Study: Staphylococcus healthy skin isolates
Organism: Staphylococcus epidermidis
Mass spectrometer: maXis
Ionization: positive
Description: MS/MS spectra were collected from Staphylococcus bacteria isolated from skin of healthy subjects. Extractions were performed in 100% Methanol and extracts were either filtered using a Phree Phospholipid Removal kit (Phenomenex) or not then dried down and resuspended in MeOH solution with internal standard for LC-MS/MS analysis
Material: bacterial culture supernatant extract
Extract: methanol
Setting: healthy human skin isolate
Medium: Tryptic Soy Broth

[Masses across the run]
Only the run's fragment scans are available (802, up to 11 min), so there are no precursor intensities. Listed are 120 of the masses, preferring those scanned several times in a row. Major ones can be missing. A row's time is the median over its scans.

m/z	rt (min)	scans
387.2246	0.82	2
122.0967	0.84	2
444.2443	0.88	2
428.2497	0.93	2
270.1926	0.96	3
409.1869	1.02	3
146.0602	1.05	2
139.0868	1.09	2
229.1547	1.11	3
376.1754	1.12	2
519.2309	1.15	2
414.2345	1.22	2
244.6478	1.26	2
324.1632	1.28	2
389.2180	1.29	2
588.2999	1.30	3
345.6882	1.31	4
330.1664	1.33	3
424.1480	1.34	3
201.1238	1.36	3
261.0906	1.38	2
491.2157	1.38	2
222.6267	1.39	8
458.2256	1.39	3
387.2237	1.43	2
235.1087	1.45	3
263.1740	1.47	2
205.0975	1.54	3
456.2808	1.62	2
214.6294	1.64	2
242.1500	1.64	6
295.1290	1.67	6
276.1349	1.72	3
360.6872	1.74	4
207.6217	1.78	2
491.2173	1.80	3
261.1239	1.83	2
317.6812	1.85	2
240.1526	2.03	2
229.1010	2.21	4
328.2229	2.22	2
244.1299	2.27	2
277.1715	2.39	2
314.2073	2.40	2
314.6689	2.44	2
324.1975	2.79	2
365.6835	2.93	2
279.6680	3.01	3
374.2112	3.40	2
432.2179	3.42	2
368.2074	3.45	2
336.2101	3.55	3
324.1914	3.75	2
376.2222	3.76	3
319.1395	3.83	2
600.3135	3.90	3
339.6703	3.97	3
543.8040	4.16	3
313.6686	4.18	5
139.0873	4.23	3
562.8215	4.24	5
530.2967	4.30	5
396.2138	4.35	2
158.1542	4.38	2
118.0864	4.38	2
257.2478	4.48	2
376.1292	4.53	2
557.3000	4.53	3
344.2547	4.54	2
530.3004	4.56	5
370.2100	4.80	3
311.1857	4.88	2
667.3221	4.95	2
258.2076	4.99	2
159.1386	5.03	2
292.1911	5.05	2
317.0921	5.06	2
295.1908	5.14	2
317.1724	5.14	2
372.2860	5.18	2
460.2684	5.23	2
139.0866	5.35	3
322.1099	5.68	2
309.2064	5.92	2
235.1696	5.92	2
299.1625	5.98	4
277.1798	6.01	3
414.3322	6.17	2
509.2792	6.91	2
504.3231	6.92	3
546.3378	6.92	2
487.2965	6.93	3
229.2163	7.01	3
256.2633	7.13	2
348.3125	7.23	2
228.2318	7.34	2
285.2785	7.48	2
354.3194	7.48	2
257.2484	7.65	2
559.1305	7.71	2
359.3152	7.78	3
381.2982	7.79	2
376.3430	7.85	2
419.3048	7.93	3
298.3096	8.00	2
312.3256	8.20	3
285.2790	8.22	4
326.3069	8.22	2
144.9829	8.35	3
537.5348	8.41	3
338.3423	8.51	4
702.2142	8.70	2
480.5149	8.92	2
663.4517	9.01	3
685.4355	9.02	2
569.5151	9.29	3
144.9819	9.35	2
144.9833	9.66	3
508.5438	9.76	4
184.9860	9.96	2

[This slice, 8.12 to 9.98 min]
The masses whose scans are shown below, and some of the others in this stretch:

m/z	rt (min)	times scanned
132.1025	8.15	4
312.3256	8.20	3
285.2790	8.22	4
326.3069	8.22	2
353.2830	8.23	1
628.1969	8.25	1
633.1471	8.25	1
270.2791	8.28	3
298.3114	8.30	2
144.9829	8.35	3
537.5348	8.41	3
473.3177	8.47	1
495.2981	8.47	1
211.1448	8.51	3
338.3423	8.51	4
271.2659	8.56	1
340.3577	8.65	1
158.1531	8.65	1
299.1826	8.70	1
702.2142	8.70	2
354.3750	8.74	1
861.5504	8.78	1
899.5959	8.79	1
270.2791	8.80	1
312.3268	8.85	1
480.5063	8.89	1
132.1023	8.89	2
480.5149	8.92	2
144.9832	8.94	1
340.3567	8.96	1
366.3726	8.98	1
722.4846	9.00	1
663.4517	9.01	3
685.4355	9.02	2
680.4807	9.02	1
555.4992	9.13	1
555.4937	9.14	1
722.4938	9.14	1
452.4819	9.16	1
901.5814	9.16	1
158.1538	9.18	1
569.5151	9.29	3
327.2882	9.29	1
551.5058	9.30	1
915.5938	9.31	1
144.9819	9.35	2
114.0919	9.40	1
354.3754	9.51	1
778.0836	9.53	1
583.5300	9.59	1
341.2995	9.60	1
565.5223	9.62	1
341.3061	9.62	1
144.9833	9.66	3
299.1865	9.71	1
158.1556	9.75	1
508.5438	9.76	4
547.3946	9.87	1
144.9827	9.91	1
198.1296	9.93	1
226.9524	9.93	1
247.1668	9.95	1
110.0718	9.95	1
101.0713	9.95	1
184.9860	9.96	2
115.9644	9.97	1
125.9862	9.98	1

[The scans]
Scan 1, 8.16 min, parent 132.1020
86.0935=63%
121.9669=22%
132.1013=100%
The ion is C6H14NO2+. A better scan would help confirm this.

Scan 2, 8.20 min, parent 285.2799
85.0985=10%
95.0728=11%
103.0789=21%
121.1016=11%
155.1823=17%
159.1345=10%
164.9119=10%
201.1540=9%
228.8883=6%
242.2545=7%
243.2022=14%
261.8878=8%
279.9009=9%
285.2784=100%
Tentative composition C18H37O2+. A better scan would help confirm this.

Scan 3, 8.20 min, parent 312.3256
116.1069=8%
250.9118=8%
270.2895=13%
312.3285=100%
Tentative composition C20H42NO+. (p = 0.71)

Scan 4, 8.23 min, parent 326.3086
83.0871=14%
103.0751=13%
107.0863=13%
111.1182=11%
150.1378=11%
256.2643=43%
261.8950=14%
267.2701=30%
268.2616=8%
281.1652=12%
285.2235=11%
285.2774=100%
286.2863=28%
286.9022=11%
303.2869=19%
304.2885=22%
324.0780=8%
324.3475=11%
The ion is C20H40NO2+. A better scan would help confirm this. (p = 0.93)

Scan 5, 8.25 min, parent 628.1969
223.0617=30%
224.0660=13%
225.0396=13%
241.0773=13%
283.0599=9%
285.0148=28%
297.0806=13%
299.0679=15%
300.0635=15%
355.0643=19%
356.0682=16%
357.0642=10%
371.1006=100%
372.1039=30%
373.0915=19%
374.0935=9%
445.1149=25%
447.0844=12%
Likely siloxane background ion. A better scan would help confirm this. (p = 0.93)

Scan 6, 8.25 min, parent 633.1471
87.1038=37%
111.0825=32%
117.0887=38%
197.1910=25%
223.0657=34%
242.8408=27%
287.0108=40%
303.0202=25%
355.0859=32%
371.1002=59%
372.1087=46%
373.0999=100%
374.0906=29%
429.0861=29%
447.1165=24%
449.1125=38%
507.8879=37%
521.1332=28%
Tentative composition C27H30NaO16+. This ion alone may not settle the call. (p = 0.58)

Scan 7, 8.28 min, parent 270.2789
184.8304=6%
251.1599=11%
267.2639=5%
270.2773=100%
Tentative composition C17H36NO+. A better scan would help confirm this.

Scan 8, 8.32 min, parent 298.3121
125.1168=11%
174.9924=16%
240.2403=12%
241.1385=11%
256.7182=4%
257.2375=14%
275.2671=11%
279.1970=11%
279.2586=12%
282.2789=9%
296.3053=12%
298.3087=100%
Tentative composition C19H40NO+. A better scan would help confirm this.

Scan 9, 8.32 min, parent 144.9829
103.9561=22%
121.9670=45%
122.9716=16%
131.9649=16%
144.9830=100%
Likely inorganic or metal-containing ion. (p = 0.80)

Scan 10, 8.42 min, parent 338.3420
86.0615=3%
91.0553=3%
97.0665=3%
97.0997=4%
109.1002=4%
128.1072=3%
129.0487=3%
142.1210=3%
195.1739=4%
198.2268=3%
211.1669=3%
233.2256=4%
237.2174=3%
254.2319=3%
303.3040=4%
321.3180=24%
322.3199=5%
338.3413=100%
Tentative composition C22H44NO+. (p = 0.86)

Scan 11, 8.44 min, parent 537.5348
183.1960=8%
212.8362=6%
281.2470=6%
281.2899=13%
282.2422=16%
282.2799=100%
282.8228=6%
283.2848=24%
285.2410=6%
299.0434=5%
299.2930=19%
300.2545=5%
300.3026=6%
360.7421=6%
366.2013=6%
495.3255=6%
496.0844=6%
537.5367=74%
[M+H]+ of C34H68N2O2; a weak lead is N-[2-(hexadecanoylamino)ethyl]hexadecanamide, CCCCCCCCCCCCCCCC(=O)NCCNC(=O)CCCCCCCCCCCCCCC or something close to it. A better scan would help confirm this. (p = 0.70)

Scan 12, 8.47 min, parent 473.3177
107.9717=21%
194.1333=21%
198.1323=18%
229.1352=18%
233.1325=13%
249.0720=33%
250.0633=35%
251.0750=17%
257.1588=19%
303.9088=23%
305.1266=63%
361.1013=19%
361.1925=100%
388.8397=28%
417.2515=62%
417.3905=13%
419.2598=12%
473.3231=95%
The ion is C29H46O3P+. A better scan would help confirm this.

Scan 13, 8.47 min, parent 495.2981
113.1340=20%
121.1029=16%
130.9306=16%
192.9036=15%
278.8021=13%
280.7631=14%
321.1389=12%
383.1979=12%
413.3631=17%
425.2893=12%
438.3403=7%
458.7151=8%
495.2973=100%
The ion is C29H45NaO3P+. This ion alone may not settle the call.

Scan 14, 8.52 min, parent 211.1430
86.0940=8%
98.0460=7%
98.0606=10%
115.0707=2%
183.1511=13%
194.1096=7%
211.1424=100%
Fragments: 183.1511 C10H19N2O+, 98.0606 C5H8NO+. Likely formula C11H18N2O2 ([M+H]+, ion C11H19N2O2+). (p = 0.74).
Ranked candidates for C11H18N2O2 [M+H]+: 35% Cyclo(proline-leucine), CC(C)CC1NC(=O)C2CCCN2C1=O; 65% not listed

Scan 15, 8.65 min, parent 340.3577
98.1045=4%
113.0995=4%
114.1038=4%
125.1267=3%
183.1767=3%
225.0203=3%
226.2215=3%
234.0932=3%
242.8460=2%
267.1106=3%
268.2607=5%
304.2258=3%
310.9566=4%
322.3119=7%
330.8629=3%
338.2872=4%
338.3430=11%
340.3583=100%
The ion is C22H46NO+. A better scan would help confirm this.

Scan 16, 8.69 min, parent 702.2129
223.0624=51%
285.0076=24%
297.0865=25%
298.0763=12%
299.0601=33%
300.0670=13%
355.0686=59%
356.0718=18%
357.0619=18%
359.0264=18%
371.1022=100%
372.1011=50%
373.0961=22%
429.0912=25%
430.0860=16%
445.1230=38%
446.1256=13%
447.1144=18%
Likely siloxane background ion. (p = 0.95)

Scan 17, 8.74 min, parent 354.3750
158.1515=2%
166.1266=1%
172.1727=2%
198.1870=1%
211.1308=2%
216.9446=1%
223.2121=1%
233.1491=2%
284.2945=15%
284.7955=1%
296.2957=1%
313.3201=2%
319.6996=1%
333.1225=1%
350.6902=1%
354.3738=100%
Likely formula C23H47NO ([M+H]+, ion C23H48NO+). (p = 0.75).
Ranked candidates for C23H47NO [M+H]+: 11% N-(3-methylbutyl)octadecanamide, CCCCCCCCCCCCCCCCCC(=O)NCCC(C)C; 4% amylamine-C18:0, CCCCCCCCCCCCCCCCCC(=O)NCCCCC; 85% not listed

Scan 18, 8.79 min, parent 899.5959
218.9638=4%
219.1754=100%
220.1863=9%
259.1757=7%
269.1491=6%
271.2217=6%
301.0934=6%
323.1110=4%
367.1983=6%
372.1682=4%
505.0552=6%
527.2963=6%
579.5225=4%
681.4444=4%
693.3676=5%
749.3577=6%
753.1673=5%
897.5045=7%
Tentative composition C56H83O9+. This ion alone may not settle the call. (p = 0.61)

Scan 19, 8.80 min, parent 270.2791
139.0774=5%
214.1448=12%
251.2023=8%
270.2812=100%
Tentative composition C17H36NO+. A better scan would help confirm this.

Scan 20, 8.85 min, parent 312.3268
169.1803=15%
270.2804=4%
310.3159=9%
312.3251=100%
The ion is C20H42NO+. A better scan would help confirm this. (p = 0.93).
Ranked candidates for C20H41NO [M+H]+: 20% N-propylheptadecanamide, CCCCCCCCCCCCCCCCC(=O)NCCC; 8% N-propan-2-ylheptadecanamide, CCCCCCCCCCCCCCCCC(=O)NC(C)C; 3% N-methyl-N-propan-2-ylhexadecanamide, CCCCCCCCCCCCCCCC(=O)N(C)C(C)C; 69% not listed

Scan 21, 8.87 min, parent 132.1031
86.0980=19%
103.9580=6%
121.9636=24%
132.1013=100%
Likely formula C6H13NO2 ([M+H]+, ion C6H14NO2+).

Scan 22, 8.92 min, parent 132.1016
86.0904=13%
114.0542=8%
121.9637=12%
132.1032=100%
The ion is C6H14NO2+.

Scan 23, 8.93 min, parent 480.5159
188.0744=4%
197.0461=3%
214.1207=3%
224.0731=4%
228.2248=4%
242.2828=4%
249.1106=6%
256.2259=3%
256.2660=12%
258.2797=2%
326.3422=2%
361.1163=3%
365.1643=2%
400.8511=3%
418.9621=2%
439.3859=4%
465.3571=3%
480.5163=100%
Tentative composition C32H66NO+. A better scan would help confirm this.

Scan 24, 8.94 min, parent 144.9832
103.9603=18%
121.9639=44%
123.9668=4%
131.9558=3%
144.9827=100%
Likely inorganic or metal-containing ion. (p = 0.80)

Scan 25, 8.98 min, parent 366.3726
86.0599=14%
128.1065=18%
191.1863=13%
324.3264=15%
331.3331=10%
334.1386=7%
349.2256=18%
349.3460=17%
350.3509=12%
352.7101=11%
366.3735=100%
Fragment formulas: 349.3460 C24H45O+, 324.3264 C21H42NO+, 128.1065 C7H14NO+. Tentative composition C24H48NO+. (p = 0.73)

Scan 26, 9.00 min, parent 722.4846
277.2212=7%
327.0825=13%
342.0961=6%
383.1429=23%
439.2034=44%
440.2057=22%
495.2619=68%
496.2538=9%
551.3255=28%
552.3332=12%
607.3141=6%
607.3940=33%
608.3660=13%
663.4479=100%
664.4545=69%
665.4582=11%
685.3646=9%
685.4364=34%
Tentative composition C44H69NO5P+. (p = 0.58)

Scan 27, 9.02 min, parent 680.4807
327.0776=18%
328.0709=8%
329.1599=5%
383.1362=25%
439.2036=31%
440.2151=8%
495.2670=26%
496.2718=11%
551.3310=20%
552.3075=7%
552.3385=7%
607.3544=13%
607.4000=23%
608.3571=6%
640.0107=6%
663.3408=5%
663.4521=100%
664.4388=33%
Tentatively Tris(2,4-di-tert-butylphenyl)phosphate, CC(C)(C)c1ccc(OP(=O)(Oc2ccc(C(C)(C)C)cc2C(C)(C)C)Oc2ccc(C(C)(C)C)cc2C(C)(C)C)c(C(C)(C)C)c1 (C42H63O4P, [M+NH4]+). (p = 0.52).
Ranked candidates for C42H63O4P [M+NH4]+: 52% Tris(2,4-di-tert-butylphenyl)phosphate, CC(C)(C)c1ccc(OP(=O)(Oc2ccc(C(C)(C)C)cc2C(C)(C)C)Oc2ccc(C(C)(C)C)cc2C(C)(C)C)c(C(C)(C)C)c1; 48% not listed

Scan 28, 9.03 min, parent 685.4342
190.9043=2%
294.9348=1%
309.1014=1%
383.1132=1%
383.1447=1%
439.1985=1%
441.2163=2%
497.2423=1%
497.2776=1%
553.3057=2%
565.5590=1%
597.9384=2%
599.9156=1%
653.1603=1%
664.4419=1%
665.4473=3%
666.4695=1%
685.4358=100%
Comes out with scan 27, and together they fit one molecule, C42H63O4P, as [M+NH4]+ there and [M+Na]+ here. The ion is then C42H63NaO4P+.

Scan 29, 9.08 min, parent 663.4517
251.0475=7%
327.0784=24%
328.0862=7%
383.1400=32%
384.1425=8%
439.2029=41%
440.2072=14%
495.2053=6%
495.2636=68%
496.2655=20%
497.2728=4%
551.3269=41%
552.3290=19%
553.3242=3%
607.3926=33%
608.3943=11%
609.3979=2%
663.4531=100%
Comes out with scan 27, and together they fit one molecule, C42H63O4P, as [M+NH4]+ there and [M+H]+ here. Putatively Tris(2,4-di-tert-butylphenyl)phosphate (C42H63O4P, [M+H]+): CC(C)(C)c1ccc(OP(=O)(Oc2ccc(C(C)(C)C)cc2C(C)(C)C)Oc2ccc(C(C)(C)C)cc2C(C)(C)C)c(C(C)(C)C)c1 No standard was run, so an isomer is possible.

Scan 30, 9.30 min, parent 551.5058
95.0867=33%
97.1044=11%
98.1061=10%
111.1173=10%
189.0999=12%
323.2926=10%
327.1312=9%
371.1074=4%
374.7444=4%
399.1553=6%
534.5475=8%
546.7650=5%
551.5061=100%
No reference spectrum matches. No confident formula. By mass alone: 111.1173 C8H15+, 95.0867 C7H11+.

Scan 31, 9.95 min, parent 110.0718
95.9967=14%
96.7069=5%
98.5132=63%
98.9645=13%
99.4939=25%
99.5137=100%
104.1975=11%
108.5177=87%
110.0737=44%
The ion is C5H8N3+. A better scan would help confirm this. Some main peaks are unassigned, so the spectrum may be mixed.

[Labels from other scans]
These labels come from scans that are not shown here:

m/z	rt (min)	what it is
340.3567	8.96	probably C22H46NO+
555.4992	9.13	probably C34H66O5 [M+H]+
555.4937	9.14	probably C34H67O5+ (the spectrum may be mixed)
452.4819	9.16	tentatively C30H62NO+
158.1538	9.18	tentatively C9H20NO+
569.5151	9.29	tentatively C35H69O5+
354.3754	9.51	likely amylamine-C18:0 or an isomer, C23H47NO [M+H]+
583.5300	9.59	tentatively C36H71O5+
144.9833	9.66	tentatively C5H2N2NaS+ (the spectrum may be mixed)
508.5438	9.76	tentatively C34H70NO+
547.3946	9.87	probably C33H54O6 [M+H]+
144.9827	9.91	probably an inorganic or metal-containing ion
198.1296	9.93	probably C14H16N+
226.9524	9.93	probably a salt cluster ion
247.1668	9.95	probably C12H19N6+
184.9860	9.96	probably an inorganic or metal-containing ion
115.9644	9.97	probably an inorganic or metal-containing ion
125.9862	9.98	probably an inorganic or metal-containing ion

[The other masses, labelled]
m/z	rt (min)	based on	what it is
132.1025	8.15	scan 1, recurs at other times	probably C6H14NO2+ (perhaps background, or a peak's tail)
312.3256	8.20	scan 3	tentatively C20H42NO+
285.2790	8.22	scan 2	tentatively C18H37O2+
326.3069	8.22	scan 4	probably C20H40NO2+
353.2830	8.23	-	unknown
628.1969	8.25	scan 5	probably a siloxane background ion
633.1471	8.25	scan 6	tentatively C27H30NaO16+
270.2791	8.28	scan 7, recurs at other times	tentatively C17H36NO+ (perhaps background, or a peak's tail)
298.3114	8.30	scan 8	tentatively C19H40NO+
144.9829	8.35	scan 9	probably an inorganic or metal-containing ion
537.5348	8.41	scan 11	tentatively N-[2-(hexadecanoylamino)ethyl]hexadecanamide or an isomer, C34H68N2O2 [M+H]+, usually a lab contaminant
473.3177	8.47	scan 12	probably C29H46O3P+
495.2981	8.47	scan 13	probably C29H45NaO3P+
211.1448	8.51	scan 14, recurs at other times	probably C11H18N2O2 [M+H]+ (perhaps background, or a peak's tail)
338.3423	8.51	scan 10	tentatively C22H44NO+
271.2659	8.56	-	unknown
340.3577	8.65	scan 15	probably C22H46NO+
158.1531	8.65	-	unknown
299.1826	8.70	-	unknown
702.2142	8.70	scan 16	probably a siloxane background ion
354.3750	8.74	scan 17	probably C23H47NO [M+H]+
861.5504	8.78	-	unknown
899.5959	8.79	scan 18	tentatively C56H83O9+
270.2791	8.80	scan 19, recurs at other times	tentatively C17H36NO+ (perhaps background, or a peak's tail)
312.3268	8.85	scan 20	probably C20H42NO+
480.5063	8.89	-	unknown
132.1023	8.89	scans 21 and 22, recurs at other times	probably C6H13NO2 [M+H]+ (perhaps background, or a peak's tail)
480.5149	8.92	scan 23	tentatively C32H66NO+
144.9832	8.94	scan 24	probably an inorganic or metal-containing ion
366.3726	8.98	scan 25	tentatively C24H48NO+
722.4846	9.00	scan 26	tentatively C44H69NO5P+
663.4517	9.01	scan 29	putatively Tris(2,4-di-tert-butylphenyl)phosphate, C42H63O4P [M+H]+, usually a lab contaminant
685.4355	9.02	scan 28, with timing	probably [M+Na]+ of the molecule that gives 663.4517 (putatively Tris(2,4-di-tert-butylphenyl)phosphate), usually a lab contaminant
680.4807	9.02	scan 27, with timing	probably [M+NH4]+ of the molecule that gives 663.4517 (putatively Tris(2,4-di-tert-butylphenyl)phosphate), usually a lab contaminant
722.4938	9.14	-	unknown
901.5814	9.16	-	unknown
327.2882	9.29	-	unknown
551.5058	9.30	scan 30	unknown
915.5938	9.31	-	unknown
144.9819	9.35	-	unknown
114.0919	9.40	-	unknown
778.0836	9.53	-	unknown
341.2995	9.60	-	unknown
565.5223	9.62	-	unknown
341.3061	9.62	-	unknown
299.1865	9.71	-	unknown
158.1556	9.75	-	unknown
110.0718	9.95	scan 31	probably C5H8N3+ (the spectrum may be mixed)
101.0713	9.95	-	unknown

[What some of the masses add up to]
- At 9.01 min, 3 masses probably come from one molecule, putatively Tris(2,4-di-tert-butylphenyl)phosphate (C42H63O4P), usually a lab contaminant: 663.4517 [M+H]+, 685.4355 [M+Na]+ and 680.4807 [M+NH4]+.